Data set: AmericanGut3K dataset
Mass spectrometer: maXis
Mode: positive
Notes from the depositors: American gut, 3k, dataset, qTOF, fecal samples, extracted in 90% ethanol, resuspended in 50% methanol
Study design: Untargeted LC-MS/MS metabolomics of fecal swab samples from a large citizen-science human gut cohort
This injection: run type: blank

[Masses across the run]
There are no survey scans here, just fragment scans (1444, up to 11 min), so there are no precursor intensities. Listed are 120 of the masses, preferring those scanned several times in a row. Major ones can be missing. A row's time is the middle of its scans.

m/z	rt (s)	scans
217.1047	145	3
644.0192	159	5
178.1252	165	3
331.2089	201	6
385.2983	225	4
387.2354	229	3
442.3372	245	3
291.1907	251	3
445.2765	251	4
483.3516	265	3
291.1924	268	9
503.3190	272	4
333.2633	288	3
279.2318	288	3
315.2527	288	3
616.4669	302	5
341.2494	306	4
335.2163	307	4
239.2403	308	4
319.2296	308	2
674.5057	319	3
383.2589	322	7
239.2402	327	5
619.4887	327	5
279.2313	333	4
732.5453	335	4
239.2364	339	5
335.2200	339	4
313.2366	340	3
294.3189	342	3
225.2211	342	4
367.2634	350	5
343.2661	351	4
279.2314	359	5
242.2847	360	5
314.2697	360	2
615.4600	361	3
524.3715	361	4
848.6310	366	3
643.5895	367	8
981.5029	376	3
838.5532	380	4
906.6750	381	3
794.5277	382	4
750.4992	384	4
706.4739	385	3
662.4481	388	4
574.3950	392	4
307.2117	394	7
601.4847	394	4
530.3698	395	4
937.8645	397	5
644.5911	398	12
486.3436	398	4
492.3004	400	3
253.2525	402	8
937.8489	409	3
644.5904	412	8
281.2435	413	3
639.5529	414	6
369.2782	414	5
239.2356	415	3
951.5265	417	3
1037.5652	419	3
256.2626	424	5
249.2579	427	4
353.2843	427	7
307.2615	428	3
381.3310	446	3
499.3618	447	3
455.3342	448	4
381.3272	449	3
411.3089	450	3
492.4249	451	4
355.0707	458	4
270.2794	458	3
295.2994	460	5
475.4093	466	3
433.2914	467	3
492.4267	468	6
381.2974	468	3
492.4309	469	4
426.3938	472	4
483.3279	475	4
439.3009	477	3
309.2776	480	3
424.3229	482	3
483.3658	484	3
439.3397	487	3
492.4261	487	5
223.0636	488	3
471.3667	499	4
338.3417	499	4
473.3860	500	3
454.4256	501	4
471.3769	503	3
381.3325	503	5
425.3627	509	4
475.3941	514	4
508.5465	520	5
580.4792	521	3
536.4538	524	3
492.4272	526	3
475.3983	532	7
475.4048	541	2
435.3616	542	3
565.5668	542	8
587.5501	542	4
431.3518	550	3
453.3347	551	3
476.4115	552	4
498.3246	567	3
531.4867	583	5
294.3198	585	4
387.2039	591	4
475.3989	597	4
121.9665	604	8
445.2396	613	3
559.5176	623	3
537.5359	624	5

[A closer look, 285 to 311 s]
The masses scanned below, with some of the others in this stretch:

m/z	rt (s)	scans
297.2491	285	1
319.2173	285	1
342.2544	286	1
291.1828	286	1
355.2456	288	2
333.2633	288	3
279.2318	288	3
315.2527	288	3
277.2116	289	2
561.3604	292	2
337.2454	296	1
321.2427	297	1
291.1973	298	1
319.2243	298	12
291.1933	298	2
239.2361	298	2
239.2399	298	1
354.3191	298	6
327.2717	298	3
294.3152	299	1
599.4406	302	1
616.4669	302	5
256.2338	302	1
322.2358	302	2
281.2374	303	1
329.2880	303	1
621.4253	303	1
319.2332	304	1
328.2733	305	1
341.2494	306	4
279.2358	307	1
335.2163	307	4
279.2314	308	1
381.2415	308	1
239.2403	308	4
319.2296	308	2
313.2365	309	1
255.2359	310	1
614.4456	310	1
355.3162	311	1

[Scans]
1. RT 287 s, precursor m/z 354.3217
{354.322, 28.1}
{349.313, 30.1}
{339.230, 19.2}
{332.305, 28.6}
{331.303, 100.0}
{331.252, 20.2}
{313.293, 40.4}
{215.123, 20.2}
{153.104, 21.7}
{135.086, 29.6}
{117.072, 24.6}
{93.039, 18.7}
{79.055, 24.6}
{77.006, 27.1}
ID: No confident formula. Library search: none.

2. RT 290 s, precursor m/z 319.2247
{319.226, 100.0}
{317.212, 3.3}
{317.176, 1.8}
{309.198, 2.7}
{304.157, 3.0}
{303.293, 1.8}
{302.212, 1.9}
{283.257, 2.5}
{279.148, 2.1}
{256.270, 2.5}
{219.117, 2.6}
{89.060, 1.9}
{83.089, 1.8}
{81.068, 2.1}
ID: Best ion formula, uncertain: C20H31O3+. A better scan would help confirm this.

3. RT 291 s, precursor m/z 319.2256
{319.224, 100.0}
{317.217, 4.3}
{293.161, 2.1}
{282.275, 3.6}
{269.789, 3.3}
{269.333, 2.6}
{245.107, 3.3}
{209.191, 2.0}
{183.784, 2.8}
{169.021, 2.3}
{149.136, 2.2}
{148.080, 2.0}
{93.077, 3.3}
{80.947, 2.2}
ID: Ion formula C20H31O3+; adduct and structure open. A better scan would help confirm this.

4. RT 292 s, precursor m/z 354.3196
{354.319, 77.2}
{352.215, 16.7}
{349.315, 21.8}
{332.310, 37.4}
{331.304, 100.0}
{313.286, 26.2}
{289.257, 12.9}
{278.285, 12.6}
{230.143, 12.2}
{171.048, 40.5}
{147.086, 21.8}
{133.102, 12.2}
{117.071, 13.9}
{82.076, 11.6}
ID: No confident formula. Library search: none.

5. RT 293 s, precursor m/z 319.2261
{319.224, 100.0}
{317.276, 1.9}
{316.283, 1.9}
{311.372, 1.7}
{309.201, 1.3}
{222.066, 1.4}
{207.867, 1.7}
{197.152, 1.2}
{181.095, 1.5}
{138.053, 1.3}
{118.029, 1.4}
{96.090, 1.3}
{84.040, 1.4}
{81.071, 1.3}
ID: Best ion formula, uncertain: C20H31O3+.

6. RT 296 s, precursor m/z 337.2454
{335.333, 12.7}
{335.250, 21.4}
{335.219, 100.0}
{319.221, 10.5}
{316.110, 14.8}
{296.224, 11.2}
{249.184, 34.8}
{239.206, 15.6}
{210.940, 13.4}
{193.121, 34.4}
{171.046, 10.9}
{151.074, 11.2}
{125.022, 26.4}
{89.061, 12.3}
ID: Best ion formula, uncertain: C17H34N2NaO3+. This ion alone may not settle the call.

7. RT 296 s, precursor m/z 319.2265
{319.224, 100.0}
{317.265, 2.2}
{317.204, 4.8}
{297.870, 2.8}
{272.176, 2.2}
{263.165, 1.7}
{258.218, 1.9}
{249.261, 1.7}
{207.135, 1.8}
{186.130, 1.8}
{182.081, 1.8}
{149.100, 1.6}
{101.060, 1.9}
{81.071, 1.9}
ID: Fragments with one fitting formula: 81.071 C6H9+. No confident formula. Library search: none.

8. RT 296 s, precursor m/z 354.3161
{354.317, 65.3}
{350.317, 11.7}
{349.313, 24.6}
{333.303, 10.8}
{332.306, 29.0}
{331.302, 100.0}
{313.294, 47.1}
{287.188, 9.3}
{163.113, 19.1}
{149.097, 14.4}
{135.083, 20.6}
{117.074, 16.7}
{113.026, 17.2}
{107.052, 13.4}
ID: No confident formula. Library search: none.

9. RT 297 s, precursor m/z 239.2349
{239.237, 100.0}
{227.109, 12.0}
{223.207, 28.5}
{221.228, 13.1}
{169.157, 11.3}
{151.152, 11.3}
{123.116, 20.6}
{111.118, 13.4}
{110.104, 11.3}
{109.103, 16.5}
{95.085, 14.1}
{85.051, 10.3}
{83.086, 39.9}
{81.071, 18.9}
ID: Fragments with one fitting formula: 123.116 C9H15+, 95.085 C7H11+. No confident formula. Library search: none.

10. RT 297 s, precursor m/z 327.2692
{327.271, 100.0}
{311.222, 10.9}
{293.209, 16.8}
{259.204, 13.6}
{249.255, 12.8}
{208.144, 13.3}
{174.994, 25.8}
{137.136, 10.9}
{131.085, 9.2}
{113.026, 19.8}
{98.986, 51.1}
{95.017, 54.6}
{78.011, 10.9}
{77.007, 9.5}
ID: Fragments with one fitting formula: 131.085 C10H11+. No confident formula. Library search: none.

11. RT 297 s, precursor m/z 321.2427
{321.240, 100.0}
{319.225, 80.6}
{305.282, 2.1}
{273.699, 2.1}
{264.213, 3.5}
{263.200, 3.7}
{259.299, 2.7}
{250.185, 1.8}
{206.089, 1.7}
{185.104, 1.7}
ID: Ion formula C20H33O3+; adduct and structure open. A better scan would help confirm this.

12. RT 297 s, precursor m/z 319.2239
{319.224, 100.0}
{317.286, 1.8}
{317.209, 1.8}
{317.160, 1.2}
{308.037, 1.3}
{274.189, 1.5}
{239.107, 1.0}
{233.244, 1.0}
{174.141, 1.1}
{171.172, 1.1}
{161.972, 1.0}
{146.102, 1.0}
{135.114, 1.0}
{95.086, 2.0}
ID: Ion formula C18H32NaO3+; adduct and structure open. This ion alone may not settle the call.

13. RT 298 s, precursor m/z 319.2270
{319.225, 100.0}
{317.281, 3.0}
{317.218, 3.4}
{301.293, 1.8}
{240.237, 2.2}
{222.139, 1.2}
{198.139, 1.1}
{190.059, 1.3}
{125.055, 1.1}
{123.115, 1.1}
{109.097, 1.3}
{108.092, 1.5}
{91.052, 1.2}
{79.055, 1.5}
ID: Best ion formula, uncertain: C20H31O3+.

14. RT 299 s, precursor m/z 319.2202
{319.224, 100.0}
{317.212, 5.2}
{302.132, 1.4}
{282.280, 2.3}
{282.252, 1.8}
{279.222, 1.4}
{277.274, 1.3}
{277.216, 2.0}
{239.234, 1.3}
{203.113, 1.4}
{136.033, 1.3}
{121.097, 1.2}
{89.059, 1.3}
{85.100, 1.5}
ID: Fragments with one fitting formula: 89.059 C4H9O2+. No confident formula. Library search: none.

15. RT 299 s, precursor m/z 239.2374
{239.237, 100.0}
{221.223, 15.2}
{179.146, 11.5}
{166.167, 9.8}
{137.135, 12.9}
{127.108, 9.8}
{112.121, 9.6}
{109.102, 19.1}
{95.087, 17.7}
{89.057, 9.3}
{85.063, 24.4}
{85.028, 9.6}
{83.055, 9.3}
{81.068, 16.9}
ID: Ion formula C16H31O+; adduct and structure open.

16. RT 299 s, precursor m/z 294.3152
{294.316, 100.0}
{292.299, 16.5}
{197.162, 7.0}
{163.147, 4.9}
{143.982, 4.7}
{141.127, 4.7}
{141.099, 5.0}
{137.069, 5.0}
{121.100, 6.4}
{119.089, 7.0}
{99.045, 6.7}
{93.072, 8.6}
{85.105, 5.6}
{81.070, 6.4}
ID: Best ion formula, uncertain: C20H40N+.

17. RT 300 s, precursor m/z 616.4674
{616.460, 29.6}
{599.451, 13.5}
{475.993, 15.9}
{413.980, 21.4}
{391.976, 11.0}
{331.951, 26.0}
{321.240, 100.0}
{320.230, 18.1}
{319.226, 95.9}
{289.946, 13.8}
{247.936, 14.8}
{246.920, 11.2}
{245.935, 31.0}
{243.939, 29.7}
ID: Best ion formula, uncertain: C30H66NO11+. A better scan would help confirm this.

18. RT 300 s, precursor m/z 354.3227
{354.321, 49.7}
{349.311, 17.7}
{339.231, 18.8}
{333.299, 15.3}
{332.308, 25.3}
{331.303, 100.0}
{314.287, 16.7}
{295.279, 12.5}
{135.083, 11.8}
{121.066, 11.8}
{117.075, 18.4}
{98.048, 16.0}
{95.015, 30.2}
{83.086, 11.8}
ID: No confident formula. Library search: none.

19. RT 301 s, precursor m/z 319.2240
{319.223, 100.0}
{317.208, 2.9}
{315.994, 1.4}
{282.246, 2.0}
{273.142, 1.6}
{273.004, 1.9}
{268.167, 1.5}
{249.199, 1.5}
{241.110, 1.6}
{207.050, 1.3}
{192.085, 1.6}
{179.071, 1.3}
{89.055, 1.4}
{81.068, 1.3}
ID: Ion formula C18H32NaO3+; adduct and structure open. This ion alone may not settle the call.

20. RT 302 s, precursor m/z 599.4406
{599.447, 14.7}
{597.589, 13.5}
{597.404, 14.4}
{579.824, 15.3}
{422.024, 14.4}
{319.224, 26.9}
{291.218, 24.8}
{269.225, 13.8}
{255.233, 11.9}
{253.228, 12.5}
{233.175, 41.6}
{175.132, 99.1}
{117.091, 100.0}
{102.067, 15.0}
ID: [M+H]+ of C30H62O11; best candidate, uncertain: PPG (10), CC(O)COC(C)COC(C)COC(C)COC(C)COC(C)COC(C)COC(C)COC(C)COC(C)CO. A better scan would help confirm this.
Ranked candidates for C30H62O11 [M+H]+: PPG (10), CC(O)COC(C)COC(C)COC(C)COC(C)COC(C)COC(C)COC(C)COC(C)COC(C)CO, p=0.56; CC(O)COC(C)COC(C)COC(C)COC(C)COCC(C)OCC(C)OCC(C)OCC(C)OCC(C)O, p=0.14; not listed, p=0.30

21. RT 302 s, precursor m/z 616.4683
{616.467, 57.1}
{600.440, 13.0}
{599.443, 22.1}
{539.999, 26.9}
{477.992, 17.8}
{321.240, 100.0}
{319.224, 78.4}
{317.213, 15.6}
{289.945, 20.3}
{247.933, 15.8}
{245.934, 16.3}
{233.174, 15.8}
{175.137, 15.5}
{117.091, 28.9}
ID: Elutes with scan 20, and together they fit one molecule, C30H62O11, as [M+H]+ there and [M+NH4]+ here. Going by this scan only: Neutral losses: NH3 to 599.443. Fragments with one fitting formula: 117.091 C6H13O2+. No confident formula. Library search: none.

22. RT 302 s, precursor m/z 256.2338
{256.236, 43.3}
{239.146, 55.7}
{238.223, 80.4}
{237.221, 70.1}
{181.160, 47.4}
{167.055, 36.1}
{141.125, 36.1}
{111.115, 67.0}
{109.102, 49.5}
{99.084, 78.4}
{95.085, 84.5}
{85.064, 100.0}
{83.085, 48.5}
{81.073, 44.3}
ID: Neutral losses: H2O to 238.223. No confident formula. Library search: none.

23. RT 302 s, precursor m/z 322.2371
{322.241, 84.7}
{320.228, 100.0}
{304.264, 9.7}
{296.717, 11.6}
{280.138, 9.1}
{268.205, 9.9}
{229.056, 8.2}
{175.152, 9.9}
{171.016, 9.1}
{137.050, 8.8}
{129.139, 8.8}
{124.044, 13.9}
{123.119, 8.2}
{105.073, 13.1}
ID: Best ion formula, uncertain: C19H32NO3+.

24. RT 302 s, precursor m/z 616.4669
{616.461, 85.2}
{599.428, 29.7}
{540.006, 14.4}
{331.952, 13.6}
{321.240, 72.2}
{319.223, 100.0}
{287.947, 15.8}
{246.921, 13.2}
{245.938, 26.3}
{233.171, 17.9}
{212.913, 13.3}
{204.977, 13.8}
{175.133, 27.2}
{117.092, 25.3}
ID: Comes out with scan 20, and the two masses fit one molecule, C30H62O11, as [M+H]+ there and [M+NH4]+ here. So this ion is probably C30H66NO11+.

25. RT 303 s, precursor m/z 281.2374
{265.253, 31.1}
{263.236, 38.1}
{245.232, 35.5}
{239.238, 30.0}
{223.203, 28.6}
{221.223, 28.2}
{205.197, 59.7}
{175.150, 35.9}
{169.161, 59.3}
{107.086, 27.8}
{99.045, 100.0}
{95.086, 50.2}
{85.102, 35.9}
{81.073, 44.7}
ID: No confident formula. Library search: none.

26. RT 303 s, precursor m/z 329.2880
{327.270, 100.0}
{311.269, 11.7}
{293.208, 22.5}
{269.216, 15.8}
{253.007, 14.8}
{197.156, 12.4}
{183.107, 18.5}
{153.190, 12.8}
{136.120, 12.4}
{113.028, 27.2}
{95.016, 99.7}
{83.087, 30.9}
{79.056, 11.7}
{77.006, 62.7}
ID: No confident formula. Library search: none.

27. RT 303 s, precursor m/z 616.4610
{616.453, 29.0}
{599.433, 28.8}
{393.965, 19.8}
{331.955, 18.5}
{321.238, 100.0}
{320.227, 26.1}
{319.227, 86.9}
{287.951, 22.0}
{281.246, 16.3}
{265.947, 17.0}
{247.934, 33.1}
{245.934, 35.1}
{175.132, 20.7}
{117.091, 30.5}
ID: Comes out with scan 20, and the two masses fit one molecule, C30H62O11, as [M+H]+ there and [M+NH4]+ here. The ion is then C30H66NO11+.

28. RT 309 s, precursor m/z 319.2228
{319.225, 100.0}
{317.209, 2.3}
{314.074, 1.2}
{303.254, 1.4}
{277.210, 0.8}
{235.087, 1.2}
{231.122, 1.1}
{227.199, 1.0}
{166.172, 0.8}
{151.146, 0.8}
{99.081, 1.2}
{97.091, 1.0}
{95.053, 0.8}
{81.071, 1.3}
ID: Best ion formula, uncertain: C18H32NaO3+. This ion alone may not settle the call.

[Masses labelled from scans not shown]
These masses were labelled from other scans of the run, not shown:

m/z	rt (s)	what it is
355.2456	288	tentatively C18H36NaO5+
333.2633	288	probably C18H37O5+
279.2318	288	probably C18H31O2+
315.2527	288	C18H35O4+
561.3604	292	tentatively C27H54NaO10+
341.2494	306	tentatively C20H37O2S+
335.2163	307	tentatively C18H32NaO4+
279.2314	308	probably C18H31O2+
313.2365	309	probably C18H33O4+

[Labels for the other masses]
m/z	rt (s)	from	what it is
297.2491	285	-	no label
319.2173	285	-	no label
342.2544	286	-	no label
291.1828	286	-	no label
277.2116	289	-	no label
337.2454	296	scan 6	tentatively C17H34N2NaO3+
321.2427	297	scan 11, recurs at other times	probably C20H33O3+ (perhaps background, or a peak's tail)
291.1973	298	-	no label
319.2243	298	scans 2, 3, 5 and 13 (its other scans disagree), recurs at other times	tentatively C20H31O3+ (perhaps background, or a peak's tail)
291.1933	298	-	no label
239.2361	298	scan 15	probably C16H31O+
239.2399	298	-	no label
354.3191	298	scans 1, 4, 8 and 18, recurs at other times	no label (perhaps background, or a peak's tail)
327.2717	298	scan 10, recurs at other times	no label (perhaps background, or a peak's tail)
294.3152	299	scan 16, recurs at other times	tentatively C20H40N+ (perhaps background, or a peak's tail)
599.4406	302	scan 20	tentatively PPG (10), C30H62O11 [M+H]+, usually a lab contaminant
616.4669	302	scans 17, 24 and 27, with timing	probably [M+NH4]+ of the molecule that gives 599.4406 (tentatively PPG (10)), usually a lab contaminant
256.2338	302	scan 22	no label
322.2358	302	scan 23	tentatively C19H32NO3+
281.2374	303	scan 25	no label
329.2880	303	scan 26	no label
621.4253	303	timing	probably [M+Na]+ of the molecule that gives 599.4406 (tentatively PPG (10)), usually a lab contaminant
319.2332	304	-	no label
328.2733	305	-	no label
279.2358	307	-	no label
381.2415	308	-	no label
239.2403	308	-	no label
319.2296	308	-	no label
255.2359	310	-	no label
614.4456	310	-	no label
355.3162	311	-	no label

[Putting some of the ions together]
- At 302 s, 3 masses probably come from one molecule, tentatively PPG (10) (C30H62O11), usually a lab contaminant: 599.4406 [M+H]+, 621.4253 [M+Na]+ and 616.4669 [M+NH4]+.